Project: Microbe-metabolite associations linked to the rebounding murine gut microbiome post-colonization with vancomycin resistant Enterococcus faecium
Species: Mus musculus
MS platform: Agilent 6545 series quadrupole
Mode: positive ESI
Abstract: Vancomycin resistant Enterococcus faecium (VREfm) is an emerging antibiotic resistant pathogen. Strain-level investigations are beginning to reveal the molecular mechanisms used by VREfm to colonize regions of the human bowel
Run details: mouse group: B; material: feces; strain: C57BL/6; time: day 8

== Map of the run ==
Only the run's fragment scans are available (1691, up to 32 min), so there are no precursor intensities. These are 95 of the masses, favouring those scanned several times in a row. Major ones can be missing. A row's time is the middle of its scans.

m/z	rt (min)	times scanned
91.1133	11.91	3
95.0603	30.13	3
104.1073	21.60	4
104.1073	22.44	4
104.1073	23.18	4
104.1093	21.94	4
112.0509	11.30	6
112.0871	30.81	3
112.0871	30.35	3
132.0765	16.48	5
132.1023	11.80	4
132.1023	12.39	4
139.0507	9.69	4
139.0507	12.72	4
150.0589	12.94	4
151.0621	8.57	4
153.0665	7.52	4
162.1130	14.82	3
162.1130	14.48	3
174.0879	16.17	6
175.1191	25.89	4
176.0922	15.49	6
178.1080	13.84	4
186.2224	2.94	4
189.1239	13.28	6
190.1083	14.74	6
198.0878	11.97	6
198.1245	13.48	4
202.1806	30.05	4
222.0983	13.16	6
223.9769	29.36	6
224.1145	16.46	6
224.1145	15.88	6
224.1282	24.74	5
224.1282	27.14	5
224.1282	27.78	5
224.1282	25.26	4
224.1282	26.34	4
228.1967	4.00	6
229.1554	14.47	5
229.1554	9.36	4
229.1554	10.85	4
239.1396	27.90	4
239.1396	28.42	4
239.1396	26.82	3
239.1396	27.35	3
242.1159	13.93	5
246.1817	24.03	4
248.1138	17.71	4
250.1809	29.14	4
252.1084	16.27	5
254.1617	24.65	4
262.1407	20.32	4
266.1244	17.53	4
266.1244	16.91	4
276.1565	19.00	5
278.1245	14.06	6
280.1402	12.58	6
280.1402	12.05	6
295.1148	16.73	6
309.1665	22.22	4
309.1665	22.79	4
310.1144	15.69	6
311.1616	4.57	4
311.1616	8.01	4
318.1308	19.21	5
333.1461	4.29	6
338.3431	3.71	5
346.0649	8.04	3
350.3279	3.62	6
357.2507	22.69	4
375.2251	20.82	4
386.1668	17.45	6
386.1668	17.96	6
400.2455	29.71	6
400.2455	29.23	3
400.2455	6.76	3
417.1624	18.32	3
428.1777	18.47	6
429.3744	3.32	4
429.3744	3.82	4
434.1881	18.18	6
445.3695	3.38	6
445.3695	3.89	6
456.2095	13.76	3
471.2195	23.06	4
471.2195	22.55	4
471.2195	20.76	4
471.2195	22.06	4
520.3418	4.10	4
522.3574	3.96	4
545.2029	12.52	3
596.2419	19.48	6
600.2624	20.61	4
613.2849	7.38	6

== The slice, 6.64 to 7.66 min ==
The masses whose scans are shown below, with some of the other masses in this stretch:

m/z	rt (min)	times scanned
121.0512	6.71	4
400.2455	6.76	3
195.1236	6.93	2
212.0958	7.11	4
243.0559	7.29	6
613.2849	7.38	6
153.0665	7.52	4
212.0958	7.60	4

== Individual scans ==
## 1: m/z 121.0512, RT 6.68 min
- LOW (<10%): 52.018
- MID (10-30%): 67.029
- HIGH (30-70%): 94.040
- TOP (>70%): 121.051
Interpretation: [M+H]+ of C5H4N4, probably Purine, c1ncc2nc[nH]c2n1. (p = 0.86).
Peak assignments: m/z 52.018 C3H2N+ loss of C2H3N3; m/z 67.029 C3H3N2+ loss of C2H2N2; m/z 94.040 C4H4N3+ loss of HCN; m/z 121.051 C5H5N4+ (precursor)
Ranked candidates for C5H4N4 [M+H]+: Purine, c1ncc2nc[nH]c2n1 (86%); none of these (14%)

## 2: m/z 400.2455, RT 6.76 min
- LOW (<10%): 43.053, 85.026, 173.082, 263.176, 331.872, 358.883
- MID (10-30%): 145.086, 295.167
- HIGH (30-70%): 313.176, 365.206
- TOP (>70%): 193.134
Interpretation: Likely formula C19H30N2O6 ([M+NH4]+, ion C19H34N3O6+). A better scan would help confirm this. (p = 0.86).
Peak assignments: m/z 145.086 C7H13O3+; m/z 193.134 C11H17N2O+; m/z 295.167 C18H21N3O+•; m/z 313.176 C15H25N2O5+ loss of C4H9NO; m/z 365.206 C19H29N2O5+ loss of H2O + NH3

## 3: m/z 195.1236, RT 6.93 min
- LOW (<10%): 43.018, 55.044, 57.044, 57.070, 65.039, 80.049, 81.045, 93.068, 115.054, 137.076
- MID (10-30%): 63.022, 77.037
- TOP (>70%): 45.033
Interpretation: Likely formula C8H18O5 ([M+H]+, ion C8H19O5+). (p = 0.71).
Peak assignments: m/z 43.018 C2H3O+; m/z 45.033 C2H5O+ loss of C6H14O4; m/z 57.070 C4H9+ loss of C4H10O5; m/z 63.022 C5H3+; m/z 65.039 C5H5+; m/z 77.037 C6H5+

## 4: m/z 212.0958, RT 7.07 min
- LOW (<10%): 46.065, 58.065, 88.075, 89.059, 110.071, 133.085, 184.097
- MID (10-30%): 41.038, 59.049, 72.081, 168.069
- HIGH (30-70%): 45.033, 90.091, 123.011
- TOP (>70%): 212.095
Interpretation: Ion formula C7H18NO4S+; adduct and structure open. (p = 1.00). Likely class: Organic sulfonic acids and derivatives.
Peak assignments: m/z 41.038 C3H5+; m/z 45.033 C2H5O+ loss of C5H13NO3S; m/z 46.065 C2H8N+ loss of C5H10O4S; m/z 58.065 C3H8N+ loss of C4H10O4S; m/z 59.049 C3H7O+ loss of C4H11NO3S; m/z 72.081 C4H10N+ loss of C3H8O4S; m/z 88.075 C4H10NO+ loss of C3H8O3S; m/z 89.059 C4H9O2+ loss of C3H9NO2S; m/z 90.091 C4H12NO+ loss of C3H6O3S; m/z 123.011 C3H7O3S+ loss of C4H11NO; m/z 133.085 C6H13O3+ loss of CH5NOS; m/z 168.069 C5H14NO3S+ loss of C2H4O; m/z 212.095 C7H18NO4S+ (precursor)

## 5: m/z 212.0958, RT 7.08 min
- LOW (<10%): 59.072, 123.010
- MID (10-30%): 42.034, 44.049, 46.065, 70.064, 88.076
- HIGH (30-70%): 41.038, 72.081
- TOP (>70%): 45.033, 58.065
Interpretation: [M]+ of C7H18NO4S, probably C[N+](C)(CCO)CCCS(=O)(=O)[O-]. (p = 0.81). Likely class: Organic sulfonic acids and derivatives.
Peak assignments: m/z 41.038 C3H5+; m/z 42.034 C2H4N+; m/z 44.049 C2H6N+ loss of C5H12O4S; m/z 45.033 C2H5O+ loss of C5H13NO3S; m/z 46.065 C2H8N+ loss of C5H10O4S; m/z 58.065 C3H8N+ dimethyliminium; m/z 70.064 C4H8N+; m/z 72.081 C4H10N+ loss of C3H8O4S; m/z 88.076 C4H10NO+ loss of C3H8O3S; m/z 123.010 C3H7O3S+ loss of C4H11NO
Ranked candidates for C7H17NO4S [M]+: C[N+](C)(CCO)CCCS(=O)(=O)[O-] (81%); none of these (19%)

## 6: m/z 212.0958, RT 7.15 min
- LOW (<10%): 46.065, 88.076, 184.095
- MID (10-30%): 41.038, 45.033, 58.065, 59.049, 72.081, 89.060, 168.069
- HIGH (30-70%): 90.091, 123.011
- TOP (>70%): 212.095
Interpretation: Ion formula C7H18NO4S+; adduct and structure open. (p = 1.00). Likely class: Organic sulfonic acids and derivatives.
Peak assignments: m/z 41.038 C3H5+; m/z 45.033 C2H5O+ loss of C5H13NO3S; m/z 46.065 C2H8N+ loss of C5H10O4S; m/z 58.065 C3H8N+ loss of C4H10O4S; m/z 59.049 C3H7O+ loss of C4H11NO3S; m/z 72.081 C4H10N+ loss of C3H8O4S; m/z 88.076 C4H10NO+ loss of C3H8O3S; m/z 89.060 C4H9O2+ loss of C3H9NO2S; m/z 90.091 C4H12NO+ loss of C3H6O3S; m/z 123.011 C3H7O3S+ loss of C4H11NO; m/z 168.069 C5H14NO3S+ loss of C2H4O; m/z 212.095 C7H18NO4S+ (precursor)

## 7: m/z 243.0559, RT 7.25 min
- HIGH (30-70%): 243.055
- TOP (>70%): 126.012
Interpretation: [M+H]+ of C8H10N4O3S, probably CON=C(C(=O)NCC=O)c1csc(N)n1. (p = 0.71). Likely class: Azoles.
Peak assignments: m/z 126.012 C4H4N3S+ loss of C4H7NO3; m/z 243.055 C8H11N4O3S+ (precursor)
Ranked candidates for C8H10N4O3S [M+H]+: CON=C(C(=O)NCC=O)c1csc(N)n1 (71%); none of these (29%)

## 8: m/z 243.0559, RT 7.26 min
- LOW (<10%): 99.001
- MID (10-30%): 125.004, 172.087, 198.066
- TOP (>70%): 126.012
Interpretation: [M+H]+ of C8H10N4O3S, probably CON=C(C(=O)NCC=O)c1csc(N)n1. (p = 0.71). Likely class: Azoles.
Peak assignments: m/z 99.001 C3H3N2S+ loss of C5H8N2O3; m/z 125.004 C4H3N3S+•; m/z 126.012 C4H4N3S+ loss of C4H7NO3
Ranked candidates for C8H10N4O3S [M+H]+: CON=C(C(=O)NCC=O)c1csc(N)n1 (71%); none of these (29%)

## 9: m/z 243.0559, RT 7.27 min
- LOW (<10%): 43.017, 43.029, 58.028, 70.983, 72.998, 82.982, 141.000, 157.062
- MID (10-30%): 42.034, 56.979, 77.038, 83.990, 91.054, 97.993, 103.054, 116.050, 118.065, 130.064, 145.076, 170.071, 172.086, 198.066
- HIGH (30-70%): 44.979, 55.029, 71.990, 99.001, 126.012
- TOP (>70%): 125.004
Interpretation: Tentatively CON=C(C(=O)NCC=O)c1csc(N)n1 (C8H10N4O3S, [M+H]+). (p = 0.64). Likely class: Azoles.
Peak assignments: m/z 42.034 C2H4N+; m/z 43.017 C2H3O+; m/z 44.979 CHS+ loss of C7H10N4O3; m/z 55.029 C2H3N2+ loss of C6H8N2O3S; m/z 56.979 C2HS+ loss of C6H10N4O3; m/z 58.028 C2H4NO+ loss of C6H7N3O2S; m/z 71.990 C2H2NS+ loss of C6H9N3O3; m/z 77.038 C6H5+ loss of C2H6N4O3S; m/z 83.990 C3H2NS+ loss of C5H9N3O3; m/z 97.993 C3H2N2S+•; m/z 99.001 C3H3N2S+ loss of C5H8N2O3; m/z 125.004 C4H3N3S+•; m/z 126.012 C4H4N3S+ loss of C4H7NO3; m/z 141.000 C6H5O2S+ loss of C2H6N4O
Ranked candidates for C8H10N4O3S [M+H]+: CON=C(C(=O)NCC=O)c1csc(N)n1 (64%); none of these (36%)

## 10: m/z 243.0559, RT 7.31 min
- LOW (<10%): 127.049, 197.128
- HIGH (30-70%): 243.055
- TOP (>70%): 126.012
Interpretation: Tentatively CON=C(C(=O)NCC=O)c1csc(N)n1 (C8H10N4O3S, [M+H]+). (p = 0.70). Likely class: Azoles.
Peak assignments: m/z 126.012 C4H4N3S+ loss of C4H7NO3; m/z 127.049 C5H7N2O2+ loss of C3H4N2OS; m/z 243.055 C8H11N4O3S+ (precursor)
Ranked candidates for C8H10N4O3S [M+H]+: CON=C(C(=O)NCC=O)c1csc(N)n1 (70%); none of these (30%)

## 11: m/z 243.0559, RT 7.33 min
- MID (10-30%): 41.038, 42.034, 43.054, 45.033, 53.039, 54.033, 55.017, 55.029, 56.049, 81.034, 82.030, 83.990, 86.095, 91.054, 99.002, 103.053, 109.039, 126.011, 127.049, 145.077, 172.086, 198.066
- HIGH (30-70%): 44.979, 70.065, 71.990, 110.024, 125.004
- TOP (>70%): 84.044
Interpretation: Tentatively CON=C(C(=O)NCC=O)c1csc(N)n1 (C8H10N4O3S, [M+H]+). (p = 0.57). Likely class: Azoles. A better scan would help confirm this.
Peak assignments: m/z 41.038 C3H5+; m/z 42.034 C2H4N+; m/z 43.054 C3H7+; m/z 44.979 CHS+ loss of C7H10N4O3; m/z 45.033 C2H5O+ loss of C6H6N4O2S; m/z 53.039 C4H5+ loss of C4H6N4O3S; m/z 54.033 C3H4N+ loss of C5H7N3O3S; m/z 55.017 C3H3O+ loss of C5H8N4O2S; m/z 55.029 C2H3N2+ loss of C6H8N2O3S; m/z 56.049 C3H6N+ loss of C5H5N3O3S; m/z 70.065 C4H8N+ loss of C4H3N3O3S; m/z 71.990 C2H2NS+ loss of C6H9N3O3; m/z 81.034 C5H5O+ loss of C3H6N4O2S; m/z 83.990 C3H2NS+ loss of C5H9N3O3; m/z 84.044 C4H6NO+ loss of C4H5N3O2S; m/z 99.002 C3H3N2S+ loss of C5H8N2O3; m/z 109.039 C5H5N2O+ loss of C3H6N2O2S; m/z 110.024 C5H4NO2+ loss of C3H7N3OS; m/z 126.011 C4H4N3S+ loss of C4H7NO3; m/z 127.049 C5H7N2O2+ loss of C3H4N2OS
Ranked candidates for C8H10N4O3S [M+H]+: CON=C(C(=O)NCC=O)c1csc(N)n1 (57%); none of these (43%)

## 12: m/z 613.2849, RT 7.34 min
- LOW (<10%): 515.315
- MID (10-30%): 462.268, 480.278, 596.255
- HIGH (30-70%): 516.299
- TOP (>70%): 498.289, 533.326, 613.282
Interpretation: [M+NH4]+ of C26H45NO10S2; a weak lead is 3-Sulfocholyltaurine, CC(CCC(=O)NCCS(=O)(=O)O)C1CCC2C3C(O)CC4CC(OS(=O)(=O)O)CCC4(C)C3CC(O)C12C or something close to it. (p = 0.52). Likely class: Steroids and steroid derivatives.
Peak assignments: m/z 462.268 C22H40NO9+ loss of C4H9NOS2; m/z 480.278 C22H42NO10+ loss of C4H7NS2; m/z 515.315 C26H47N2O6S+ loss of H2O4S; m/z 516.299 C26H46NO7S+ loss of H3NO3S; m/z 533.326 C26H49N2O7S+ loss of SO3; m/z 596.255 C26H46NO10S2+ loss of NH3; m/z 613.282 C26H49N2O10S2+ (precursor)
Ranked candidates for C26H45NO10S2 [M+NH4]+: 3-Sulfocholyltaurine, CC(CCC(=O)NCCS(=O)(=O)O)C1CCC2C3C(O)CC4CC(OS(=O)(=O)O)CCC4(C)C3CC(O)C12C (19%); CC(CCC(=O)NCCS(=O)(=O)O)C1CCC2C3C(OS(=O)(=O)O)CC4CC(O)CCC4(C)C3CC(O)C12C (10%); CC(CCC(=O)NCCS(=O)(=O)O)C1CCC2C3C(OS(=O)(=O)O)C(O)C4CC(O)CCC4(C)C3CCC12C (4%); none of these (67%)

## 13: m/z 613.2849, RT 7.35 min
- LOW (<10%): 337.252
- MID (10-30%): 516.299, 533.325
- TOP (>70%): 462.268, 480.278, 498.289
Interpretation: [M+NH4]+ of C26H45NO10S2; a weak lead is 3-Sulfocholyltaurine, CC(CCC(=O)NCCS(=O)(=O)O)C1CCC2C3C(O)CC4CC(OS(=O)(=O)O)CCC4(C)C3CC(O)C12C or something close to it. (p = 0.52). Likely class: Steroids and steroid derivatives.
Peak assignments: m/z 480.278 C22H42NO10+ loss of C4H7NS2; m/z 516.299 C26H46NO7S+ loss of H3NO3S; m/z 533.325 C26H49N2O7S+ loss of SO3
Ranked candidates for C26H45NO10S2 [M+NH4]+: 3-Sulfocholyltaurine, CC(CCC(=O)NCCS(=O)(=O)O)C1CCC2C3C(O)CC4CC(OS(=O)(=O)O)CCC4(C)C3CC(O)C12C (20%); CC(CCC(=O)NCCS(=O)(=O)O)C1CCC2C3C(OS(=O)(=O)O)CC4CC(O)CCC4(C)C3CC(O)C12C (10%); CC(CCC(=O)NCCS(=O)(=O)O)C1CCC2C3C(OS(=O)(=O)O)C(O)C4CC(O)CCC4(C)C3CCC12C (4%); none of these (66%)

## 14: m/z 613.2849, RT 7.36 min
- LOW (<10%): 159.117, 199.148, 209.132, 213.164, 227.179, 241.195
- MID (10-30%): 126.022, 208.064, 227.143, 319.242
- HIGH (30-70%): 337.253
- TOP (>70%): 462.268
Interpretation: [M+NH4]+ of C26H45NO10S2; a weak lead is 3-Sulfocholyltaurine, CC(CCC(=O)NCCS(=O)(=O)O)C1CCC2C3C(O)CC4CC(OS(=O)(=O)O)CCC4(C)C3CC(O)C12C or something close to it. (p = 0.53). Likely class: Steroids and steroid derivatives.
Peak assignments: m/z 126.022 C2H8NO3S+; m/z 159.117 C12H15+; m/z 199.148 C15H19+; m/z 208.064 C7H14NO4S+; m/z 209.132 C16H17+; m/z 213.164 C16H21+; m/z 227.143 C16H19O+; m/z 227.179 C17H23+; m/z 241.195 C18H25+; m/z 337.253 C24H33O+; m/z 462.268 C22H40NO9+ loss of C4H9NOS2
Ranked candidates for C26H45NO10S2 [M+NH4]+: 3-Sulfocholyltaurine, CC(CCC(=O)NCCS(=O)(=O)O)C1CCC2C3C(O)CC4CC(OS(=O)(=O)O)CCC4(C)C3CC(O)C12C (30%); CC(CCC(=O)NCCS(=O)(=O)O)C1CCC2C3C(OS(=O)(=O)O)CC4CC(O)CCC4(C)C3CC(O)C12C (10%); none of these (60%)

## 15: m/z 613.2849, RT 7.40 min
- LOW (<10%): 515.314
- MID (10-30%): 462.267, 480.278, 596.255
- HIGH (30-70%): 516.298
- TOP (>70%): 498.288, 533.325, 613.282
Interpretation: [M+NH4]+ of C26H45NO10S2; a weak lead is 3-Sulfocholyltaurine, CC(CCC(=O)NCCS(=O)(=O)O)C1CCC2C3C(O)CC4CC(OS(=O)(=O)O)CCC4(C)C3CC(O)C12C or something close to it. (p = 0.52). Likely class: Steroids and steroid derivatives.
Peak assignments: m/z 480.278 C22H42NO10+ loss of C4H7NS2; m/z 515.314 C26H47N2O6S+ loss of H2O4S; m/z 516.298 C26H46NO7S+ loss of H3NO3S; m/z 533.325 C26H49N2O7S+ loss of SO3; m/z 596.255 C26H46NO10S2+ loss of NH3; m/z 613.282 C26H49N2O10S2+ (precursor)
Ranked candidates for C26H45NO10S2 [M+NH4]+: 3-Sulfocholyltaurine, CC(CCC(=O)NCCS(=O)(=O)O)C1CCC2C3C(O)CC4CC(OS(=O)(=O)O)CCC4(C)C3CC(O)C12C (19%); CC(CCC(=O)NCCS(=O)(=O)O)C1CCC2C3C(OS(=O)(=O)O)CC4CC(O)CCC4(C)C3CC(O)C12C (10%); CC(CCC(=O)NCCS(=O)(=O)O)C1CCC2C3C(OS(=O)(=O)O)C(O)C4CC(O)CCC4(C)C3CCC12C (4%); none of these (67%)

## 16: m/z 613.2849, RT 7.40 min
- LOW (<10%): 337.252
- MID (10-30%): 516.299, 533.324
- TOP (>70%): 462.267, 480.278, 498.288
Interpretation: [M+NH4]+ of C26H45NO10S2; a weak lead is 3-Sulfocholyltaurine, CC(CCC(=O)NCCS(=O)(=O)O)C1CCC2C3C(O)CC4CC(OS(=O)(=O)O)CCC4(C)C3CC(O)C12C or something close to it. (p = 0.52). Likely class: Steroids and steroid derivatives.
Peak assignments: m/z 337.252 C24H33O+; m/z 462.267 C22H40NO9+ loss of C4H9NOS2; m/z 480.278 C22H42NO10+ loss of C4H7NS2; m/z 516.299 C26H46NO7S+ loss of H3NO3S; m/z 533.324 C26H49N2O7S+ loss of SO3
Ranked candidates for C26H45NO10S2 [M+NH4]+: 3-Sulfocholyltaurine, CC(CCC(=O)NCCS(=O)(=O)O)C1CCC2C3C(O)CC4CC(OS(=O)(=O)O)CCC4(C)C3CC(O)C12C (20%); CC(CCC(=O)NCCS(=O)(=O)O)C1CCC2C3C(OS(=O)(=O)O)CC4CC(O)CCC4(C)C3CC(O)C12C (10%); CC(CCC(=O)NCCS(=O)(=O)O)C1CCC2C3C(OS(=O)(=O)O)C(O)C4CC(O)CCC4(C)C3CCC12C (4%); none of these (66%)

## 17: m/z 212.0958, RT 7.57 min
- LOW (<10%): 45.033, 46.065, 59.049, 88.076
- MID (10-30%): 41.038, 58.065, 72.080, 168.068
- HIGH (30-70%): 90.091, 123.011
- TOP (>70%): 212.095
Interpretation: Ion formula C7H18NO4S+; adduct and structure open. (p = 1.00). Likely class: Organic sulfonic acids and derivatives.
Peak assignments: m/z 41.038 C3H5+; m/z 45.033 C2H5O+ loss of C5H13NO3S; m/z 46.065 C2H8N+ loss of C5H10O4S; m/z 58.065 C3H8N+ loss of C4H10O4S; m/z 59.049 C3H7O+ loss of C4H11NO3S; m/z 72.080 C4H10N+ loss of C3H8O4S; m/z 88.076 C4H10NO+ loss of C3H8O3S; m/z 90.091 C4H12NO+ loss of C3H6O3S; m/z 123.011 C3H7O3S+ loss of C4H11NO; m/z 168.068 C5H14NO3S+ loss of C2H4O; m/z 212.095 C7H18NO4S+ (precursor)

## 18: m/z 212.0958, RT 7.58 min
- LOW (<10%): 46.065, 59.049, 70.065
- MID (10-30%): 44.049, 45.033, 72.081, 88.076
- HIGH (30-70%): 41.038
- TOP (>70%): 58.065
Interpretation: [M]+ of C7H18NO4S, probably C[N+](C)(CCO)CCCS(=O)(=O)[O-]. (p = 0.81). Likely class: Organic sulfonic acids and derivatives.
Peak assignments: m/z 41.038 C3H5+; m/z 44.049 C2H6N+ loss of C5H12O4S; m/z 45.033 C2H5O+ loss of C5H13NO3S; m/z 46.065 C2H8N+ loss of C5H10O4S; m/z 58.065 C3H8N+ dimethyliminium; m/z 59.049 C3H7O+ loss of C4H11NO3S; m/z 70.065 C4H8N+; m/z 72.081 C4H10N+ loss of C3H8O4S; m/z 88.076 C4H10NO+ loss of C3H8O3S
Ranked candidates for C7H17NO4S [M]+: C[N+](C)(CCO)CCCS(=O)(=O)[O-] (81%); none of these (19%)

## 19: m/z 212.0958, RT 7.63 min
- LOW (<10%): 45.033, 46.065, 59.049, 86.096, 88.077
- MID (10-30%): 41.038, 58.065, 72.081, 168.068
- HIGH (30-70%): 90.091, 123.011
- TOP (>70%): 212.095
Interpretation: Ion formula C7H18NO4S+; adduct and structure open. (p = 1.00). Likely class: Organic sulfonic acids and derivatives.
Peak assignments: m/z 41.038 C3H5+; m/z 45.033 C2H5O+ loss of C5H13NO3S; m/z 46.065 C2H8N+ loss of C5H10O4S; m/z 58.065 C3H8N+ loss of C4H10O4S; m/z 59.049 C3H7O+ loss of C4H11NO3S; m/z 72.081 C4H10N+ loss of C3H8O4S; m/z 86.096 C5H12N+ loss of C2H6O4S; m/z 90.091 C4H12NO+ loss of C3H6O3S; m/z 123.011 C3H7O3S+ loss of C4H11NO; m/z 168.068 C5H14NO3S+ loss of C2H4O; m/z 212.095 C7H18NO4S+ (precursor)

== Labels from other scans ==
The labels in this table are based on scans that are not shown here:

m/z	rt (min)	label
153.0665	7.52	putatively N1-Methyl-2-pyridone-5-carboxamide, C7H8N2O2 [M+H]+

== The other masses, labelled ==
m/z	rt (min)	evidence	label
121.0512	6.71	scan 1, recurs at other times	likely Purine, C5H4N4 [M+H]+ (perhaps background, or a peak's tail)
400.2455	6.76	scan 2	probably C19H30N2O6 [M+NH4]+
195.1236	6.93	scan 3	probably C8H18O5 [M+H]+
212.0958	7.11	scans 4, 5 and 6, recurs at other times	likely C[N+](C)(CCO)CCCS(=O)(=O)[O-], C7H18NO4S [M]+, usually a lab contaminant (perhaps background, or a peak's tail)
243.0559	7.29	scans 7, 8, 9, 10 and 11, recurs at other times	likely CON=C(C(=O)NCC=O)c1csc(N)n1, C8H10N4O3S [M+H]+ (perhaps background, or a peak's tail)
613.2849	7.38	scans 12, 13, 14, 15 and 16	tentatively 3-Sulfocholyltaurine or an isomer, C26H45NO10S2 [M+NH4]+
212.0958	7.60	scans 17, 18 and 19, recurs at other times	likely C[N+](C)(CCO)CCCS(=O)(=O)[O-], C7H18NO4S [M]+, usually a lab contaminant (perhaps background, or a peak's tail)